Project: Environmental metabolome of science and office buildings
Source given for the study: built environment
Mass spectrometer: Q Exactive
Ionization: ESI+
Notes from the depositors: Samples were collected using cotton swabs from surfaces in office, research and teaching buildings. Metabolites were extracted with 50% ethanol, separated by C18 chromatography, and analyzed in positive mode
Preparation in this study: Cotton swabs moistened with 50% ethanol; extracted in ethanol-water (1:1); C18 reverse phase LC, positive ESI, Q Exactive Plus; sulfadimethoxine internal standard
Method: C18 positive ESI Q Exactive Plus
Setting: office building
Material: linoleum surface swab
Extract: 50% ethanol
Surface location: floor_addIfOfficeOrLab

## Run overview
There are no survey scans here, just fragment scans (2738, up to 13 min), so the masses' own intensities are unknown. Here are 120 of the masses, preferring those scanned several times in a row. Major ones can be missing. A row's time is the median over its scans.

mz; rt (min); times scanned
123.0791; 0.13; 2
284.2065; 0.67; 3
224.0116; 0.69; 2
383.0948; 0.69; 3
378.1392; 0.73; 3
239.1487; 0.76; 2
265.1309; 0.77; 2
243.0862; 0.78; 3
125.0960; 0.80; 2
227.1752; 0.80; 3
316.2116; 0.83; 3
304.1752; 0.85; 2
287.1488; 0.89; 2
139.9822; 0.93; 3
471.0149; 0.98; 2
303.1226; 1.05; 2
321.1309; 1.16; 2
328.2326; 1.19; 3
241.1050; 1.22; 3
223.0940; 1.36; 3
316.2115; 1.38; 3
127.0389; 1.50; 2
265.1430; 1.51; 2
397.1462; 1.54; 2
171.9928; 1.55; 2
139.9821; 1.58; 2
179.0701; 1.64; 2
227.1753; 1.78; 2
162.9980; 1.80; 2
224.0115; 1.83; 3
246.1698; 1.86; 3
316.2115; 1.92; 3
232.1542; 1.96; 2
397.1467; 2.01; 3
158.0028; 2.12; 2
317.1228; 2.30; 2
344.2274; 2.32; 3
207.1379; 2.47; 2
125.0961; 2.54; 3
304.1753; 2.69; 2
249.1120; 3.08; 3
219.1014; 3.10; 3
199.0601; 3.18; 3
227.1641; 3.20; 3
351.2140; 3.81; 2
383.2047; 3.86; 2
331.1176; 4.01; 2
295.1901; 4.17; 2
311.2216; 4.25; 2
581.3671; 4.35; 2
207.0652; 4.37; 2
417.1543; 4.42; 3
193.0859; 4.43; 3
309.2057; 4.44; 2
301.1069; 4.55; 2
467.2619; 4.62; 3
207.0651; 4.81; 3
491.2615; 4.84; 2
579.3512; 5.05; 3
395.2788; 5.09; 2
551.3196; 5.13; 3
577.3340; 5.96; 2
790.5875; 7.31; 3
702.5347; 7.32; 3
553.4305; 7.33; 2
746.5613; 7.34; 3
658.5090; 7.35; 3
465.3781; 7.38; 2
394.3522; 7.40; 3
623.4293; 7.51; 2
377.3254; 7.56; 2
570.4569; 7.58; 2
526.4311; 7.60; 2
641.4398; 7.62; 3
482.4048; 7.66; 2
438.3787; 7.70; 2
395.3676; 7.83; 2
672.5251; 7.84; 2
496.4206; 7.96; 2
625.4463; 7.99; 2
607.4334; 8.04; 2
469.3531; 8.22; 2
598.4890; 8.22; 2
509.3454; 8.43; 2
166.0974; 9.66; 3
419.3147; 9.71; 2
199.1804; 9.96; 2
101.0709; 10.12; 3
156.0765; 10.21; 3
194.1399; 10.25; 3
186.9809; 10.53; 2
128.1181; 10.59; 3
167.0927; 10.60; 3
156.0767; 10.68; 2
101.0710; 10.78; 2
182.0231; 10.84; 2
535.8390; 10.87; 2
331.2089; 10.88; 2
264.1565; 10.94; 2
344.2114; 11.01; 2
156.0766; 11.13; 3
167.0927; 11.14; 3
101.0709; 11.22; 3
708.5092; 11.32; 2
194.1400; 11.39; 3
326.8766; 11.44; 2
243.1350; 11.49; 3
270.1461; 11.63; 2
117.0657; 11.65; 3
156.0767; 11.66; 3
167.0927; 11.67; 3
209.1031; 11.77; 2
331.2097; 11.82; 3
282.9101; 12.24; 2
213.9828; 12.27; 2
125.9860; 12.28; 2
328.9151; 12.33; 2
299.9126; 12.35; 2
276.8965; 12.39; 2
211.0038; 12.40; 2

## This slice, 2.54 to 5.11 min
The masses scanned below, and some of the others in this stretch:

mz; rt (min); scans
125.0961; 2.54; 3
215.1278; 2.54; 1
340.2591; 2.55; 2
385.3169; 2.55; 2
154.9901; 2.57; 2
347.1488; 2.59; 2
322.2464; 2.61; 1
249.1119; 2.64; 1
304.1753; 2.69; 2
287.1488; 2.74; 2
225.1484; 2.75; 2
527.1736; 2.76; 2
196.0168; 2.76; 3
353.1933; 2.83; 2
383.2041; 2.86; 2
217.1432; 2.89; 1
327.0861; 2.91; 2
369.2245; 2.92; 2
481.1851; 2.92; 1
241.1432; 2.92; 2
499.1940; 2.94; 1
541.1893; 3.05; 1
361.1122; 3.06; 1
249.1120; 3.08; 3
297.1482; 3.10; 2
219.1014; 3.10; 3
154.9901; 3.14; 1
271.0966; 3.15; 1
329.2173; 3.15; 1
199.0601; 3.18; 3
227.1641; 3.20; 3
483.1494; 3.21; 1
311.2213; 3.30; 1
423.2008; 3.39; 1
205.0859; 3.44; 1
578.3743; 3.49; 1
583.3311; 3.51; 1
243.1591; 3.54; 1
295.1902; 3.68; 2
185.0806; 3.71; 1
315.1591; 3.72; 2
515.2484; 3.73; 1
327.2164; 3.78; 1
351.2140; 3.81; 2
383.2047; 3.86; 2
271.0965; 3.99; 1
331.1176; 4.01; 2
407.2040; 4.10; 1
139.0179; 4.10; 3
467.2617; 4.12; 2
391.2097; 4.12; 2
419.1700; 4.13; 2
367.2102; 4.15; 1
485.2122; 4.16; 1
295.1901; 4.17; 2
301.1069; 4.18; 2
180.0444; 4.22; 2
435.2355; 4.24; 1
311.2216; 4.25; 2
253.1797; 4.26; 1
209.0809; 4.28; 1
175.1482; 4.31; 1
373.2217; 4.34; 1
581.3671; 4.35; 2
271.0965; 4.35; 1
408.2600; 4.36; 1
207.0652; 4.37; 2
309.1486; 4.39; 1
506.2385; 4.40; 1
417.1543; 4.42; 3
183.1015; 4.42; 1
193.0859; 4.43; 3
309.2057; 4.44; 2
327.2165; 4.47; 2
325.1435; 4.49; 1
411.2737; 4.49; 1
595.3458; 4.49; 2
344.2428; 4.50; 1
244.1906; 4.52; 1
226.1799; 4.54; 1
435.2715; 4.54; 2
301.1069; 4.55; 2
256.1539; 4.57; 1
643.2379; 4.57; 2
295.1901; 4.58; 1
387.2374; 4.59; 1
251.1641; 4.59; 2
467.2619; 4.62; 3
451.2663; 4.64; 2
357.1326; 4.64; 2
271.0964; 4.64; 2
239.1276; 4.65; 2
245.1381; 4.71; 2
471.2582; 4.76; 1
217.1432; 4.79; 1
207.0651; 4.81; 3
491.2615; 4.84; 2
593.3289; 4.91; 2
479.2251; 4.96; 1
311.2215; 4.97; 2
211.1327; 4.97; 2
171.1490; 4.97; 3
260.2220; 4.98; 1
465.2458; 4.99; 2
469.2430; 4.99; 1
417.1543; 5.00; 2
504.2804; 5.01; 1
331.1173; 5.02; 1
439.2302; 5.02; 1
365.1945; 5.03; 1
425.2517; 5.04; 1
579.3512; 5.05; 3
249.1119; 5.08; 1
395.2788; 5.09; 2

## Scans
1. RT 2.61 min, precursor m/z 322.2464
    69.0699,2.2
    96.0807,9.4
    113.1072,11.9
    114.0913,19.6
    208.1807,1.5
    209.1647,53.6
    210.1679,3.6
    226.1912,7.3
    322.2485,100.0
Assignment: By mass alone: 114.0913 C6H12NO+, 113.1072 C6H13N2+, 96.0807 C6H10N+.

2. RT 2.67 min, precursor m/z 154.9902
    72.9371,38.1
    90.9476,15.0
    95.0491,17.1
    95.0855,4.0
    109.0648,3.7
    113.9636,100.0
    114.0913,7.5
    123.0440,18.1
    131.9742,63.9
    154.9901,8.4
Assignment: Reads as inorganic or metal-containing ion. Estimated probability 0.80.

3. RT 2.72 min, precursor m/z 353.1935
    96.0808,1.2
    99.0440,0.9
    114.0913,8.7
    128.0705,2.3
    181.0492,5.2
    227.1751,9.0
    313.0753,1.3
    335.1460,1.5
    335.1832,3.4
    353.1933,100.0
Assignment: Composition C17H30NaO6+; not identified further. A better scan would help confirm this.

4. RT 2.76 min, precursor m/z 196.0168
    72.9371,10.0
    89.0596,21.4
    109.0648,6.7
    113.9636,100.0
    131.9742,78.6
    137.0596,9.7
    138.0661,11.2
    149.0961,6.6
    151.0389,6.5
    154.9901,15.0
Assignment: Reads as iron adduct ion (FeC6H10N3O+). Estimated probability 0.73.

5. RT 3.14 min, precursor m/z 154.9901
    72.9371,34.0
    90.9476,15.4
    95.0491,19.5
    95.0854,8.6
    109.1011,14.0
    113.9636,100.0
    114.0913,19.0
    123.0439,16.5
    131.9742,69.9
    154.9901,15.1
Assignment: Reads as iron adduct ion (FeC4H7N2O+). Estimated probability 0.89.

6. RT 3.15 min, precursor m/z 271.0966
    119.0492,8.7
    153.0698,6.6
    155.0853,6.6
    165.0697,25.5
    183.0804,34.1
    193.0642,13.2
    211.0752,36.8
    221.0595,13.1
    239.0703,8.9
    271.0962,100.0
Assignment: Tentatively COc1cc(C=Cc2ccc(O)c(C=O)c2)ccc1O or a related isomer (C16H14O4, [M+H]+). Estimated probability 0.50. Likely class: Stilbenes.
Structure candidates for C16H14O4 [M+H]+, most likely first: COc1cc(C=Cc2ccc(O)c(C=O)c2)ccc1O: 0.12; COc1cc(C=Cc2ccc(O)cc2)cc(C=O)c1O (in silico): 0.05; other: 0.83
Fragment ions: 119.0492 = C8H7O+; 153.0698 = C12H9+; 155.0853 = C12H11+; 165.0697 = C13H9+; 183.0804 = C13H11O+ (C3H4O3 lost); 193.0642 = C14H9O+ (C2H6O3 lost); 211.0752 = C14H11O2+ (C2H4O2 lost); 221.0595 = C15H9O2+; 239.0703 = C15H11O3+ (CH4O lost); 271.0962 = precursor

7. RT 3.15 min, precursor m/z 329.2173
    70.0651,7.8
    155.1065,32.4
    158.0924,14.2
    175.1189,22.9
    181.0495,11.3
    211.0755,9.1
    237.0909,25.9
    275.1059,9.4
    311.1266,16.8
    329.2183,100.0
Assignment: Likely formula C15H28N4O4 ([M+H]+, ion C15H29N4O4+). Estimated probability 0.81. Likely class: Carboxylic acids and derivatives.
Fragment ions: 70.0651 = C4H8N+; 155.1065 = C9H15O2+; 158.0924 = C6H12N3O2+; 175.1189 = C6H15N4O2+; 181.0495 = C9H9O4+; 329.2183 = precursor

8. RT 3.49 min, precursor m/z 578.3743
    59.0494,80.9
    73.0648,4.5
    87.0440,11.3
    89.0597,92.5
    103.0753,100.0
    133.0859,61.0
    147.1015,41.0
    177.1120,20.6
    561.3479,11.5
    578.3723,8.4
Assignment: Likely COCCOCCOCCOCCOCCOCCOCCOCCOCCOCCOCCOCCO (C25H52O13, [M+NH4]+). Estimated probability 0.73. Likely class: Organooxygen compounds.
Structure candidates for C25H52O13 [M+NH4]+, most likely first: COCCOCCOCCOCCOCCOCCOCCOCCOCCOCCOCCOCCO: 0.73; other: 0.27
Fragment ions: 59.0494 = C3H7O+; 73.0648 = C4H9O+; 87.0440 = C4H7O2+; 89.0597 = C4H9O2+; 103.0753 = C5H11O2+ (*CCOCCOC); 133.0859 = C6H13O3+; 147.1015 = C7H15O3+ (*CCOCCOCCOC); 177.1120 = C8H17O4+; 561.3479 = C25H53O13+ (NH3 lost); 578.3723 = precursor

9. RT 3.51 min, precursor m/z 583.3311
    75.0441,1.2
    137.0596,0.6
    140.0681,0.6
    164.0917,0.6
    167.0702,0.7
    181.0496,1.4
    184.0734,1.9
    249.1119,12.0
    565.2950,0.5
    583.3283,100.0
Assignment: Comes out with scan 8, and together they fit one molecule, C25H52O13, as [M+NH4]+ there and [M+Na]+ here. Tentatively COCCOCCOCCOCCOCCOCCOCCOCCOCCOCCOCCOCCO (C25H52O13, [M+Na]+). Estimated probability 0.60. Likely class: Organooxygen compounds. Another ion of the same compound would help confirm this.
Fragment ions: 75.0441 = C3H7O2+; 137.0596 = C8H9O2+; 167.0702 = C9H11O3+; 181.0496 = C9H9O4+; 249.1119 = C14H17O4+; 583.3283 = precursor

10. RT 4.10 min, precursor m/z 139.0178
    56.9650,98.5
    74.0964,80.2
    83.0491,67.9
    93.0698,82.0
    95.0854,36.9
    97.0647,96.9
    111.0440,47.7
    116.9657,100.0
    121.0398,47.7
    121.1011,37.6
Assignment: No confident match or formula.

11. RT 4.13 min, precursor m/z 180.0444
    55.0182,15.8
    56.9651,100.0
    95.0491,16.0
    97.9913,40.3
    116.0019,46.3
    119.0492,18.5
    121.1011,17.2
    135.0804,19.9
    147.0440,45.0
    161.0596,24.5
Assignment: By mass alone: 55.0182 C3H3O+.

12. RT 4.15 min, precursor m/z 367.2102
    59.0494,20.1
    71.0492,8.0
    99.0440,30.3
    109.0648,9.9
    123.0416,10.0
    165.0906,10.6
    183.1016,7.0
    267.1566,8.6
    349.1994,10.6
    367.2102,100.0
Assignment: Likely formula C18H32O6 ([M+Na]+, ion C18H32NaO6+). Estimated probability 0.76.
Fragment ions: 59.0494 = C3H7O+; 71.0492 = C4H7O+; 99.0440 = C5H7O2+; 109.0648 = C7H9O+; 123.0416 = C5H8NaO2+; 165.0906 = C10H13O2+; 183.1016 = C10H15O3+; 267.1566 = C13H24NaO4+; 367.2102 = precursor

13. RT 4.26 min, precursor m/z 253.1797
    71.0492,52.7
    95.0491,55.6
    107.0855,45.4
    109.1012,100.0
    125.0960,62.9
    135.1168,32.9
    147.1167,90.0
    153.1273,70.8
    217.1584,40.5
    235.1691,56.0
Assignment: Composition C15H25O3+; not identified further. Estimated probability 1.00.
Fragment ions: 71.0492 = C4H7O+; 95.0491 = C6H7O+; 107.0855 = C8H11+; 109.1012 = C8H13+; 125.0960 = C8H13O+; 135.1168 = C10H15+; 147.1167 = C11H15+; 153.1273 = C10H17O+; 217.1584 = C15H21O+ (2 H2O lost); 235.1691 = C15H23O2+ (H2O lost)

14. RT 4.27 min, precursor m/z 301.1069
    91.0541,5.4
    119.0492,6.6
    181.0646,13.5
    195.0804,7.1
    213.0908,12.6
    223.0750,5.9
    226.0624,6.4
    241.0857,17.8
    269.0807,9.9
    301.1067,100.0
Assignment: Likely formula C17H16O5 ([M+H]+, ion C17H17O5+). Estimated probability 0.97.
Fragment ions: 91.0541 = C7H7+; 119.0492 = C8H7O+; 181.0646 = C13H9O+; 195.0804 = C14H11O+; 213.0908 = C14H13O2+ (C3H4O3 lost); 223.0750 = C15H11O2+ (C2H6O3 lost); 226.0624 = C14H10O3+•; 241.0857 = C15H13O3+ (C2H4O2 lost); 269.0807 = C16H13O4+ (CH4O lost); 301.1067 = precursor

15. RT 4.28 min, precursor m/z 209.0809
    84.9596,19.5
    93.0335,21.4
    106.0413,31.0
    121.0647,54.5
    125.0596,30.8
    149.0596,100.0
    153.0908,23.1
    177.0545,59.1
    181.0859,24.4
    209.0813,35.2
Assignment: Composition C11H13O4+; not identified further. Estimated probability 1.00.
Fragment ions: 93.0335 = C6H5O+; 106.0413 = C7H6O+•; 121.0647 = C8H9O+ (C3H4O3 lost); 125.0596 = C7H9O2+ (C4H4O2 lost); 149.0596 = C9H9O2+ (C2H4O2 lost); 153.0908 = C9H13O2+ (C2O2 lost); 177.0545 = C10H9O3+ (CH4O lost); 181.0859 = C10H13O3+ (CO lost); 209.0813 = precursor

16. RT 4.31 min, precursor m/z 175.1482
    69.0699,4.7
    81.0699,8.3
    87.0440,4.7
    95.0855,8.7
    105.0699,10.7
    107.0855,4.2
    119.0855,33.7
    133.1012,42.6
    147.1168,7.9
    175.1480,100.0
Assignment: Composition C13H19+; not identified further. Possibly formed in the source. Estimated probability 1.00.
Fragment ions: 69.0699 = C5H9+; 81.0699 = C6H9+ (C7H10 lost); 95.0855 = C7H11+ (C6H8 lost); 105.0699 = C8H9+ (C5H10 lost); 107.0855 = C8H11+ (C5H8 lost); 119.0855 = C9H11+ (C4H8 lost); 133.1012 = C10H13+ (C3H6 lost); 147.1168 = C11H15+ (C2H4 lost); 175.1480 = precursor

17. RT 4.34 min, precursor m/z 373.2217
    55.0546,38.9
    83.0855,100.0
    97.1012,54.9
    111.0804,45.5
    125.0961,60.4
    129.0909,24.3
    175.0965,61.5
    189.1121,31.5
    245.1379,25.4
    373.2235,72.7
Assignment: Best ion formula, uncertain: C19H33O7+. Estimated probability 0.88.
Fragment ions: 55.0546 = C4H7+; 83.0855 = C6H11+; 97.1012 = C7H13+; 111.0804 = C7H11O+; 125.0961 = C8H13O+; 129.0909 = C7H13O2+; 175.0965 = C8H15O4+; 189.1121 = C9H17O4+; 245.1379 = C12H21O5+; 373.2235 = precursor

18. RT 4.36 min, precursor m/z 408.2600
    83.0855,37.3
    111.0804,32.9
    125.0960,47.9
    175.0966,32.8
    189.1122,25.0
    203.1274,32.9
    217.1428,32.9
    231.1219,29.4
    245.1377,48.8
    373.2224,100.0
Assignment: Likely formula C19H34O8 ([M+NH4]+, ion C19H38NO8+). Estimated probability 0.98.
Fragment ions: 83.0855 = C6H11+; 111.0804 = C7H11O+; 125.0960 = C8H13O+; 175.0966 = C8H15O4+; 189.1122 = C9H17O4+; 203.1274 = C10H19O4+; 217.1428 = C11H21O4+; 231.1219 = C11H19O5+; 245.1377 = C12H21O5+; 373.2224 = C19H33O7+ (H2O + NH3 lost)

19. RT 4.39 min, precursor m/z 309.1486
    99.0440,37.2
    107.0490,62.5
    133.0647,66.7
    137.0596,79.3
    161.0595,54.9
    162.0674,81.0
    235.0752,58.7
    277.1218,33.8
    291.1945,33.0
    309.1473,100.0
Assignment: Composition C20H21O3+; not identified further. Estimated probability 0.98.
Fragment ions: 99.0440 = C5H7O2+; 107.0490 = C7H7O+; 133.0647 = C9H9O+; 137.0596 = C8H9O2+; 161.0595 = C10H9O2+; 162.0674 = C10H10O2+•; 235.0752 = C16H11O2+ (C4H10O lost); 277.1218 = C19H17O2+ (CH4O lost); 309.1473 = precursor

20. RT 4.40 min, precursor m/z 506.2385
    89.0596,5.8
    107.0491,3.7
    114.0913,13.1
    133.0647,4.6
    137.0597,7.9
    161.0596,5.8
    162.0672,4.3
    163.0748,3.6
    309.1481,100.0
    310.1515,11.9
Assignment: Likely formula C26H32O9 ([M+NH4]+, ion C26H36NO9+). Estimated probability 0.96.
Fragment ions: 89.0596 = C4H9O2+; 133.0647 = C9H9O+; 137.0597 = C8H9O2+; 161.0596 = C10H9O2+; 309.1481 = C20H21O3+

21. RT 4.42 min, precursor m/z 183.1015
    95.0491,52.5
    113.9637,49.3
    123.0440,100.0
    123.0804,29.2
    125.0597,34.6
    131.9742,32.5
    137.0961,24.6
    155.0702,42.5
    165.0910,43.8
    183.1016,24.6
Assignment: Likely formula C10H14O3 ([M+H]+, ion C10H15O3+). Estimated probability 0.90.
Fragment ions: 95.0491 = C6H7O+ (C4H8O2 lost); 123.0440 = C7H7O2+ (C3H8O lost); 123.0804 = C8H11O+ (C2H4O2 lost); 125.0597 = C7H9O2+ (C3H6O lost); 137.0961 = C9H13O+ (CH2O2 lost); 155.0702 = C8H11O3+ (C2H4 lost); 165.0910 = C10H13O2+ (H2O lost); 183.1016 = precursor

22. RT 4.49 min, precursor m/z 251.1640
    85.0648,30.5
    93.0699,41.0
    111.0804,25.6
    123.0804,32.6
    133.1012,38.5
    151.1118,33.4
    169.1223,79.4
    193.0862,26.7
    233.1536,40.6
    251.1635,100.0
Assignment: Composition C15H23O3+; not identified further. Estimated probability 1.00.
Fragment ions: 85.0648 = C5H9O+; 93.0699 = C7H9+; 111.0804 = C7H11O+; 123.0804 = C8H11O+; 133.1012 = C10H13+; 151.1118 = C10H15O+; 169.1223 = C10H17O2+ (C5H6O lost); 193.0862 = C11H13O3+ (C4H10 lost); 233.1536 = C15H21O2+ (H2O lost); 251.1635 = precursor

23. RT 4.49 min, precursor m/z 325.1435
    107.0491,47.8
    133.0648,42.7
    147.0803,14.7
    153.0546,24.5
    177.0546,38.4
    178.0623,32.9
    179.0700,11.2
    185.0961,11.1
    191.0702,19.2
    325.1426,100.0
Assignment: Composition C20H21O4+; not identified further. Estimated probability 0.99.
Fragment ions: 107.0491 = C7H7O+; 133.0648 = C9H9O+; 147.0803 = C10H11O+; 153.0546 = C8H9O3+; 177.0546 = C10H9O3+; 178.0623 = C10H10O3+•; 179.0700 = C10H11O3+; 185.0961 = C13H13O+; 191.0702 = C11H11O3+; 325.1426 = precursor

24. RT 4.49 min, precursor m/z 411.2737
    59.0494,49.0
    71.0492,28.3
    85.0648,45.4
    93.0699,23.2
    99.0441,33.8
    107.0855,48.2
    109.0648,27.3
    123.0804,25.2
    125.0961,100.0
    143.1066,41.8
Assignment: Composition C23H39O6+; not identified further. Estimated probability 1.00.
Fragment ions: 59.0494 = C3H7O+; 71.0492 = C4H7O+; 85.0648 = C5H9O+; 93.0699 = C7H9+; 99.0441 = C5H7O2+; 107.0855 = C8H11+; 109.0648 = C7H9O+; 123.0804 = C8H11O+; 125.0961 = C8H13O+; 143.1066 = C8H15O2+

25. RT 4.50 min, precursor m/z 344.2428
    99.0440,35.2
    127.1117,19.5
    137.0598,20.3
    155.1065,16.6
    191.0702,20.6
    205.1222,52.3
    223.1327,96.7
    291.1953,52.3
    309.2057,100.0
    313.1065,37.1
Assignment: Likely formula C18H30O5 ([M+NH4]+, ion C18H34NO5+). Estimated probability 0.91.
Fragment ions: 99.0440 = C5H7O2+; 127.1117 = C8H15O+; 137.0598 = C8H9O2+; 155.1065 = C9H15O2+; 291.1953 = C18H27O3+ (2 H2O + NH3 lost); 309.2057 = C18H29O4+ (H2O + NH3 lost)

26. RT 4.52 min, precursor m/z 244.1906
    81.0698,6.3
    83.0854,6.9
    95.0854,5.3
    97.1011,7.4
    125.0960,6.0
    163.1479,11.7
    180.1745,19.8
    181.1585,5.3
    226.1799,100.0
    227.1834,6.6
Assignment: Likely formula C13H25NO3 ([M+H]+, ion C13H26NO3+). Estimated probability 0.98. Likely class: Fatty Acyls.
Structure candidates for C13H25NO3 [M+H]+, most likely first: 13-amino-13-oxotridecanoic acid, NC(=O)CCCCCCCCCCCC(=O)O (in silico): 0.21; other: 0.79
Fragment ions: 81.0698 = C6H9+; 83.0854 = C6H11+; 95.0854 = C7H11+; 97.1011 = C7H13+; 125.0960 = C8H13O+; 163.1479 = C12H19+; 180.1745 = C12H22N+ (CH2O2 + H2O lost); 181.1585 = C12H21O+ (CH5NO2 lost); 226.1799 = C13H24NO2+ (H2O lost)

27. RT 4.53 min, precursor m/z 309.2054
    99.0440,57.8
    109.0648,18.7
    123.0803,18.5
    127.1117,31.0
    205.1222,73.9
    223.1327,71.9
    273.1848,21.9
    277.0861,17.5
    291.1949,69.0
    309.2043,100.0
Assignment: Comes out with scan 25, and together they fit one molecule, C18H30O5, as [M+NH4]+ there and [M+H-H2O]+ here. So this ion is probably C18H29O4+.
Fragment ions: 99.0440 = C5H7O2+; 109.0648 = C7H9O+; 123.0803 = C8H11O+; 127.1117 = C8H15O+; 205.1222 = C13H17O2+; 223.1327 = C13H19O3+ (C5H10O lost); 273.1848 = C18H25O2+ (2 H2O lost); 291.1949 = C18H27O3+ (H2O lost); 309.2043 = precursor

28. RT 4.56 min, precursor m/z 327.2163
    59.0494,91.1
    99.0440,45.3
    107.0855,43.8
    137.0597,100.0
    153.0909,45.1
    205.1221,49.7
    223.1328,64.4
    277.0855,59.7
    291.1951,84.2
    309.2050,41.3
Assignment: Appears at about the same time as scan 25, and the two masses fit one molecule, C18H30O5, as [M+NH4]+ there and [M+H]+ here. That would make the ion C18H31O5+.
Fragment ions: 59.0494 = C3H7O+; 99.0440 = C5H7O2+; 107.0855 = C8H11+; 137.0597 = C8H9O2+; 153.0909 = C9H13O2+; 223.1328 = C13H19O3+; 291.1951 = C18H27O3+ (2 H2O lost); 309.2050 = C18H29O4+ (H2O lost)

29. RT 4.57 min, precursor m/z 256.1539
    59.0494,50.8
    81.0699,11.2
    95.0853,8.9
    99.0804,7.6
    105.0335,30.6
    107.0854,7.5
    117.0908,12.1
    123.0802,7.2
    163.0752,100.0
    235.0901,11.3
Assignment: Likely formula C13H18O4 ([M+NH4]+, ion C13H22NO4+). Estimated probability 0.98. Likely class: Benzene and substituted derivatives.
Fragment ions: 59.0494 = C3H7O+; 81.0699 = C6H9+; 95.0853 = C7H11+; 99.0804 = C6H11O+; 105.0335 = C7H5O+; 107.0854 = C8H11+; 117.0908 = C6H13O2+; 123.0802 = C8H11O+; 163.0752 = C10H11O2+

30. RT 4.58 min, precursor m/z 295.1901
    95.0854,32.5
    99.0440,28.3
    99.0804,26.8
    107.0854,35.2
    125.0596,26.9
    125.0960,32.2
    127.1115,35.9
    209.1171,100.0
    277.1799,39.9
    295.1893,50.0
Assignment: Likely formula C17H26O4 ([M+H]+, ion C17H27O4+). Estimated probability 0.85.
Fragment ions: 95.0854 = C7H11+; 99.0440 = C5H7O2+; 99.0804 = C6H11O+; 107.0854 = C8H11+; 125.0596 = C7H9O2+; 125.0960 = C8H13O+; 127.1115 = C8H15O+; 209.1171 = C12H17O3+ (C5H10O lost); 277.1799 = C17H25O3+ (H2O lost); 295.1893 = precursor

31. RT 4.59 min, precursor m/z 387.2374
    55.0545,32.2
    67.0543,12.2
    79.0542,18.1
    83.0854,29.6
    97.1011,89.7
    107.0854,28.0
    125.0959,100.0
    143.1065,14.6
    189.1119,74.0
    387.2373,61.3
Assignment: Composition C20H35O7+; not identified further. Estimated probability 1.00.
Fragment ions: 55.0545 = C4H7+; 67.0543 = C5H7+; 79.0542 = C6H7+; 83.0854 = C6H11+; 97.1011 = C7H13+; 107.0854 = C8H11+; 125.0959 = C8H13O+; 143.1065 = C8H15O2+; 189.1119 = C9H17O4+; 387.2373 = precursor

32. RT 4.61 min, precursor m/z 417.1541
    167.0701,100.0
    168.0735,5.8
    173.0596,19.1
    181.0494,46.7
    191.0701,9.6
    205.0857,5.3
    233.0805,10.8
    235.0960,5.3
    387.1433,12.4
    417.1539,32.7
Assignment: Composition C22H25O8+; not identified further. Estimated probability 1.00. Likely class: Furanoid lignans.
Fragment ions: 167.0701 = C9H11O3+; 173.0596 = C11H9O2+; 181.0494 = C9H9O4+; 191.0701 = C11H11O3+; 205.0857 = C12H13O3+; 233.0805 = C13H13O4+; 235.0960 = C13H15O4+; 387.1433 = C21H23O7+ (CH2O lost); 417.1539 = precursor

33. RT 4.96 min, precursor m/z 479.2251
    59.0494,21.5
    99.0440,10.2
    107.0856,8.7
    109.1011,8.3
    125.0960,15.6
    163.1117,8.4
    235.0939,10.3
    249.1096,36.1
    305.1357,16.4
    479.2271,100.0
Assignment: Likely formula C23H36O9 ([M+Na]+, ion C23H36NaO9+). Estimated probability 0.84.
Fragment ions: 59.0494 = C3H7O+; 99.0440 = C5H7O2+; 107.0856 = C8H11+; 109.1011 = C8H13+; 125.0960 = C8H13O+; 163.1117 = C11H15O+; 235.0939 = C11H16NaO4+; 249.1096 = C12H18NaO4+; 305.1357 = C15H22NaO5+; 479.2271 = precursor

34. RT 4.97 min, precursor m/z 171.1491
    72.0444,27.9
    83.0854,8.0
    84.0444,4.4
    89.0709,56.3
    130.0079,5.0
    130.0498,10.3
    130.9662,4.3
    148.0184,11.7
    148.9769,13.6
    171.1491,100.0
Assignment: Tentatively 3-Cyclohexyl-1,1-dimethylurea, CN(C)C(=O)NC1CCCCC1 (C9H18N2O, [M+H]+). Estimated probability 0.52.
Structure candidates for C9H18N2O [M+H]+, most likely first: 3-Cyclohexyl-1,1-dimethylurea, CN(C)C(=O)NC1CCCCC1: 0.52; other: 0.48
Fragment ions: 72.0444 = C3H6NO+ (C6H13N lost); 83.0854 = C6H11+ (C3H8N2O lost); 84.0444 = C4H6NO+ (C5H13N lost); 89.0709 = C3H9N2O+ (C6H10 lost); 171.1491 = precursor

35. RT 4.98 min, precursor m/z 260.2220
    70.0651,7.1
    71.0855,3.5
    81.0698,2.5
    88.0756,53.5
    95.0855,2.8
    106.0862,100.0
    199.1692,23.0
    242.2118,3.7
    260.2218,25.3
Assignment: Likely N,N-bis(2-hydroxyethyl)decanamide, CCCCCCCCCC(=O)N(CCO)CCO (C14H29NO3, [M+H]+). Estimated probability 0.77. Likely class: Fatty Acyls.
Structure candidates for C14H29NO3 [M+H]+, most likely first: N,N-bis(2-hydroxyethyl)decanamide, CCCCCCCCCC(=O)N(CCO)CCO: 0.77; other: 0.23
Fragment ions: 70.0651 = C4H8N+; 88.0756 = C4H10NO+; 106.0862 = C4H12NO2+ (*N(CCO)CCO); 199.1692 = C12H23O2+ (C2H7NO lost); 260.2218 = precursor

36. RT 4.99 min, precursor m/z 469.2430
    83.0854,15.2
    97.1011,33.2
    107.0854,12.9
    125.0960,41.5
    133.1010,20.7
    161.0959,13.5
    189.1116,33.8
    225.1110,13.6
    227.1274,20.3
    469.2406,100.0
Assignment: Best ion formula, uncertain: C24H37O9+. Estimated probability 0.57.
Fragment ions: 83.0854 = C6H11+; 97.1011 = C7H13+; 107.0854 = C8H11+; 125.0960 = C8H13O+; 133.1010 = C10H13+; 161.0959 = C11H13O+; 189.1116 = C9H17O4+; 225.1110 = C12H17O4+; 227.1274 = C12H19O4+; 469.2406 = precursor

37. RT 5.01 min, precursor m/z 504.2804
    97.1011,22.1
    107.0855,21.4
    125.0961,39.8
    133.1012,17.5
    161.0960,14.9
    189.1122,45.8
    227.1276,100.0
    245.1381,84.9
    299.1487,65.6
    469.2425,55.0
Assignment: Best ion formula, uncertain: C24H42NO10+.
Fragment ions: 97.1011 = C7H13+; 107.0855 = C8H11+; 125.0961 = C8H13O+; 133.1012 = C10H13+; 161.0960 = C11H13O+; 189.1122 = C9H17O4+; 227.1276 = C12H19O4+; 245.1381 = C12H21O5+; 299.1487 = C15H23O6+; 469.2425 = C24H37O9+ (H2O + NH3 lost)

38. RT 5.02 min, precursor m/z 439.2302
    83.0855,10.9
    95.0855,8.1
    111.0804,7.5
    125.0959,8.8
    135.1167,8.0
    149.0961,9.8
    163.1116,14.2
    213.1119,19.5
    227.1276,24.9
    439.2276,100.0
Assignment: Likely formula C21H36O8 ([M+Na]+, ion C21H36NaO8+). A better scan would help confirm this. Estimated probability 0.89.
Fragment ions: 83.0855 = C6H11+; 95.0855 = C7H11+; 111.0804 = C7H11O+; 125.0959 = C8H13O+; 135.1167 = C10H15+; 149.0961 = C10H13O+; 163.1116 = C11H15O+; 213.1119 = C11H17O4+; 227.1276 = C12H19O4+; 439.2276 = precursor

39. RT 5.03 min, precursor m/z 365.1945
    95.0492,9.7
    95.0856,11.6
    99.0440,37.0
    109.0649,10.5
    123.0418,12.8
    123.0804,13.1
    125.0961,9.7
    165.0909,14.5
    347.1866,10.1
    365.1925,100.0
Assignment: Ranked ion formulas (unconfirmed): C20H29O6+, score 0.66. Top candidate: [M+H]+ of C20H28O6. Under C20H29O6+: fragments: 165.0909 C10H13O2+, 125.0961 C8H13O+, 123.0804 C8H11O+, 109.0649 C7H9O+, 99.0440 C5H7O2+, 95.0856 C7H11+, 95.0492 C6H7O+.

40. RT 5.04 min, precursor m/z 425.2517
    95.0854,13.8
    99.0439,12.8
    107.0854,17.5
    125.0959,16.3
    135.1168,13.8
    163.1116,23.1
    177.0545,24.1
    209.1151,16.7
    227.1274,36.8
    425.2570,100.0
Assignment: By mass alone: 163.1116 C11H15O+, 135.1168 C10H15+, 125.0959 C8H13O+, 107.0854 C8H11+, 99.0439 C5H7O2+, 95.0854 C7H11+. Ranked ion formulas (unconfirmed): C21H38NaO7+, score 0.10. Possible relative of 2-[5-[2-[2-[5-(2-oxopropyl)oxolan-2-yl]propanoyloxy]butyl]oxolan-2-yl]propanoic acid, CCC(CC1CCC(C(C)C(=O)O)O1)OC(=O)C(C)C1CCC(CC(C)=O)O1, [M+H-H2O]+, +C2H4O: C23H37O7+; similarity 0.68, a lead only.

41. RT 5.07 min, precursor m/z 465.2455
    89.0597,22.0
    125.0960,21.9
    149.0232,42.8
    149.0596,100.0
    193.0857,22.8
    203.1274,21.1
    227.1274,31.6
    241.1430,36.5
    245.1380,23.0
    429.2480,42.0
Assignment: By mass alone: 125.0960 C8H13O+, 89.0597 C4H9O2+. Ranked ion formulas (unconfirmed): C23H38NaO8+, score 0.23.

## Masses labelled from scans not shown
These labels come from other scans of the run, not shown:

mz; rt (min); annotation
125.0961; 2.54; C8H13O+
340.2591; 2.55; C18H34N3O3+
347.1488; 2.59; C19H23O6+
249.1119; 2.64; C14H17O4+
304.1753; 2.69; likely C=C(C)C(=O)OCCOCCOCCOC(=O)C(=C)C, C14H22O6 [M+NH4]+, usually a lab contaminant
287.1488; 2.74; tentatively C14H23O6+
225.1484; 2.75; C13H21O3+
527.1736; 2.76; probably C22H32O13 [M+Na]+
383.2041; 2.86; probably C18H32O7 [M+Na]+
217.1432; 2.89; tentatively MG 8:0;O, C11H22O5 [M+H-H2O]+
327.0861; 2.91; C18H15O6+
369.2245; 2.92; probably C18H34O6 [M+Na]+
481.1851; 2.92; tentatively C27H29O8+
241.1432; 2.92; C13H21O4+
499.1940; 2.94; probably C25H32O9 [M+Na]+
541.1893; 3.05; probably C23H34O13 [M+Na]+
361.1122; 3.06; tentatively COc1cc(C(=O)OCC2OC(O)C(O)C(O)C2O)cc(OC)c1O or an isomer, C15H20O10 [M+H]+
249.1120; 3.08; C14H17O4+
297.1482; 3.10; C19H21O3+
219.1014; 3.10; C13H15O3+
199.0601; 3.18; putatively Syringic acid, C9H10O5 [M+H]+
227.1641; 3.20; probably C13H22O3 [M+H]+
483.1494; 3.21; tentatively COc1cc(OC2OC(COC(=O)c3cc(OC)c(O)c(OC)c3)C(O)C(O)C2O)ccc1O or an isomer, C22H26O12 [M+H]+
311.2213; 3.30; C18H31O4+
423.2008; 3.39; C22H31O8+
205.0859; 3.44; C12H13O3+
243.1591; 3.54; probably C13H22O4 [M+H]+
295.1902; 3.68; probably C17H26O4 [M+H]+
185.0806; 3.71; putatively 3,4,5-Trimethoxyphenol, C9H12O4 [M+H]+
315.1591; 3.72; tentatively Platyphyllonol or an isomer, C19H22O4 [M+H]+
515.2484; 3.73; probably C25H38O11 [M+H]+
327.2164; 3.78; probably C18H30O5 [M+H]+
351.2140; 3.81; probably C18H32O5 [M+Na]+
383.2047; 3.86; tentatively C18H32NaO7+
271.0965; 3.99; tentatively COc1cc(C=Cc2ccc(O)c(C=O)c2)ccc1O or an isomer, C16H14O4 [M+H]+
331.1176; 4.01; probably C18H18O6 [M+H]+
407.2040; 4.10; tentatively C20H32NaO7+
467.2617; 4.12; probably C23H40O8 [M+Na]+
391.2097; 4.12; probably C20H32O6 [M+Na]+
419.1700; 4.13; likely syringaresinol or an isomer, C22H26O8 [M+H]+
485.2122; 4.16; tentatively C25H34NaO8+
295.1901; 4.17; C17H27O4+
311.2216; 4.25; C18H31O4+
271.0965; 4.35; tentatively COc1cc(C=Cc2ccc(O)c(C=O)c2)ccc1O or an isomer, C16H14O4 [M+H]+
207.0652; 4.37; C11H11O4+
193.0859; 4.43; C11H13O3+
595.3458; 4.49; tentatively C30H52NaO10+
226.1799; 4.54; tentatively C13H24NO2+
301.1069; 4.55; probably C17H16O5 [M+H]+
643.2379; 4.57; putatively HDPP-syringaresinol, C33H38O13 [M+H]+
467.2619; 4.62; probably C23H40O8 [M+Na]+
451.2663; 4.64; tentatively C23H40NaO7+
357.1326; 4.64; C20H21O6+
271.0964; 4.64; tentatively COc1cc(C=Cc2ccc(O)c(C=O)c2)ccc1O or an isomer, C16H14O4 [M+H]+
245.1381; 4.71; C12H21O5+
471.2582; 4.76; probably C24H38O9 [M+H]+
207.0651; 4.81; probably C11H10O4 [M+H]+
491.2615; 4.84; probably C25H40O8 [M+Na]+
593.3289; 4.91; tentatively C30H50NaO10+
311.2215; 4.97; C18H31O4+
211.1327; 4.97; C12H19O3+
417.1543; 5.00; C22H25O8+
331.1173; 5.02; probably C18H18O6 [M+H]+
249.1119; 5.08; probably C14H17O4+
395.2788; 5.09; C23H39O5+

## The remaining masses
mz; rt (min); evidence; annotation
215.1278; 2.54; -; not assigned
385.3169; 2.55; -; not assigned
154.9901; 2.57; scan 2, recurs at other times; probably an inorganic or metal-containing ion (perhaps background, or a peak's tail)
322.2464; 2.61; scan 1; not assigned
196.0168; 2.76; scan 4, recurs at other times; probably an iron adduct ion (perhaps background, or a peak's tail)
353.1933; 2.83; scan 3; probably C17H30NaO6+
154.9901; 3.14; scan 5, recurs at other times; probably an iron adduct ion (perhaps background, or a peak's tail)
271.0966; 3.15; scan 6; tentatively COc1cc(C=Cc2ccc(O)c(C=O)c2)ccc1O or an isomer, C16H14O4 [M+H]+
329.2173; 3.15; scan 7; probably C15H28N4O4 [M+H]+
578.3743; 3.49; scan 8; likely COCCOCCOCCOCCOCCOCCOCCOCCOCCOCCOCCOCCO, C25H52O13 [M+NH4]+, usually a lab contaminant
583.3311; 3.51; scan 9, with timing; probably [M+Na]+ of the molecule that gives 578.3743 (likely COCCOCCOCCOCCOCCOCCOCCOCCOCCOCCOCCOCCO), usually a lab contaminant
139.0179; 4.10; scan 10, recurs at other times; not assigned (perhaps background, or a peak's tail)
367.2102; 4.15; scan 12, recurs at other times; probably C18H32O6 [M+Na]+ (perhaps background, or a peak's tail)
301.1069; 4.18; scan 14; probably C17H16O5 [M+H]+
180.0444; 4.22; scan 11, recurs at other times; not assigned (perhaps background, or a peak's tail)
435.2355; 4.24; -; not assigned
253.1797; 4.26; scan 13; C15H25O3+
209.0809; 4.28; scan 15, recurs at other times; C11H13O4+ (perhaps background, or a peak's tail)
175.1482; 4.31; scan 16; C13H19+
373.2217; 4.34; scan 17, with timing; probably [M+H-H2O]+ of the molecule that gives 408.2600 (C19H34O8)
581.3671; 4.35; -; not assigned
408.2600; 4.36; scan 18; probably C19H34O8 [M+NH4]+
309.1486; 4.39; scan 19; C20H21O3+
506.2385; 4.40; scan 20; probably C26H32O9 [M+NH4]+
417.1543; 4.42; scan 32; C22H25O8+
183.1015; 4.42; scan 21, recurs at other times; probably C10H14O3 [M+H]+ (perhaps background, or a peak's tail)
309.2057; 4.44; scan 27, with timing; probably [M+H-H2O]+ of the molecule that gives 344.2428 (C18H30O5)
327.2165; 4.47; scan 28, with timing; probably [M+H]+ of the molecule that gives 344.2428 (C18H30O5)
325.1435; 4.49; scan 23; C20H21O4+
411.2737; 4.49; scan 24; C23H39O6+
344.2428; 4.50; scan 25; probably C18H30O5 [M+NH4]+
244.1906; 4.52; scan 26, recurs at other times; probably C13H25NO3 [M+H]+ (perhaps background, or a peak's tail)
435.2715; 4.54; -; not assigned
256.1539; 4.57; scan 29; probably C13H18O4 [M+NH4]+
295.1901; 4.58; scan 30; probably C17H26O4 [M+H]+
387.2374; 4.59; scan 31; C20H35O7+
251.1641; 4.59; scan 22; C15H23O3+
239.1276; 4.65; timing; probably [M+H]+ of the molecule that gives 256.1539 (C13H18O4)
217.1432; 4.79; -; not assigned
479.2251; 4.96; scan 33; probably C23H36O9 [M+Na]+
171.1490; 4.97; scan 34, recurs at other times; tentatively 3-Cyclohexyl-1,1-dimethylurea, C9H18N2O [M+H]+ (perhaps background, or a peak's tail)
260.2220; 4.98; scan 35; likely N,N-bis(2-hydroxyethyl)decanamide, C14H29NO3 [M+H]+, usually a lab contaminant
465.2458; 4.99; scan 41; not assigned
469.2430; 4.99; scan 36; tentatively C24H37O9+
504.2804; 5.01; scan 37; tentatively C24H42NO10+
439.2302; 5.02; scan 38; probably C21H36O8 [M+Na]+
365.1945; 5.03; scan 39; not assigned
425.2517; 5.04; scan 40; not assigned
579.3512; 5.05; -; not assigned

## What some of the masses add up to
- At 3.49 min, 2 masses probably come from one molecule, likely COCCOCCOCCOCCOCCOCCOCCOCCOCCOCCOCCOCCO (C25H52O13), usually a lab contaminant: 578.3743 [M+NH4]+ and 583.3311 [M+Na]+.
- At 4.36 min, 2 masses probably come from one molecule, C19H34O8: 408.2600 [M+NH4]+ and 373.2217 [M+H-H2O]+.
- At 4.50 min, 3 masses probably come from one molecule, C18H30O5: 344.2428 [M+NH4]+, 327.2165 [M+H]+ and 309.2057 [M+H-H2O]+.
- At 4.57 min, 2 masses probably come from one molecule, C13H18O4: 256.1539 [M+NH4]+ and 239.1276 [M+H]+.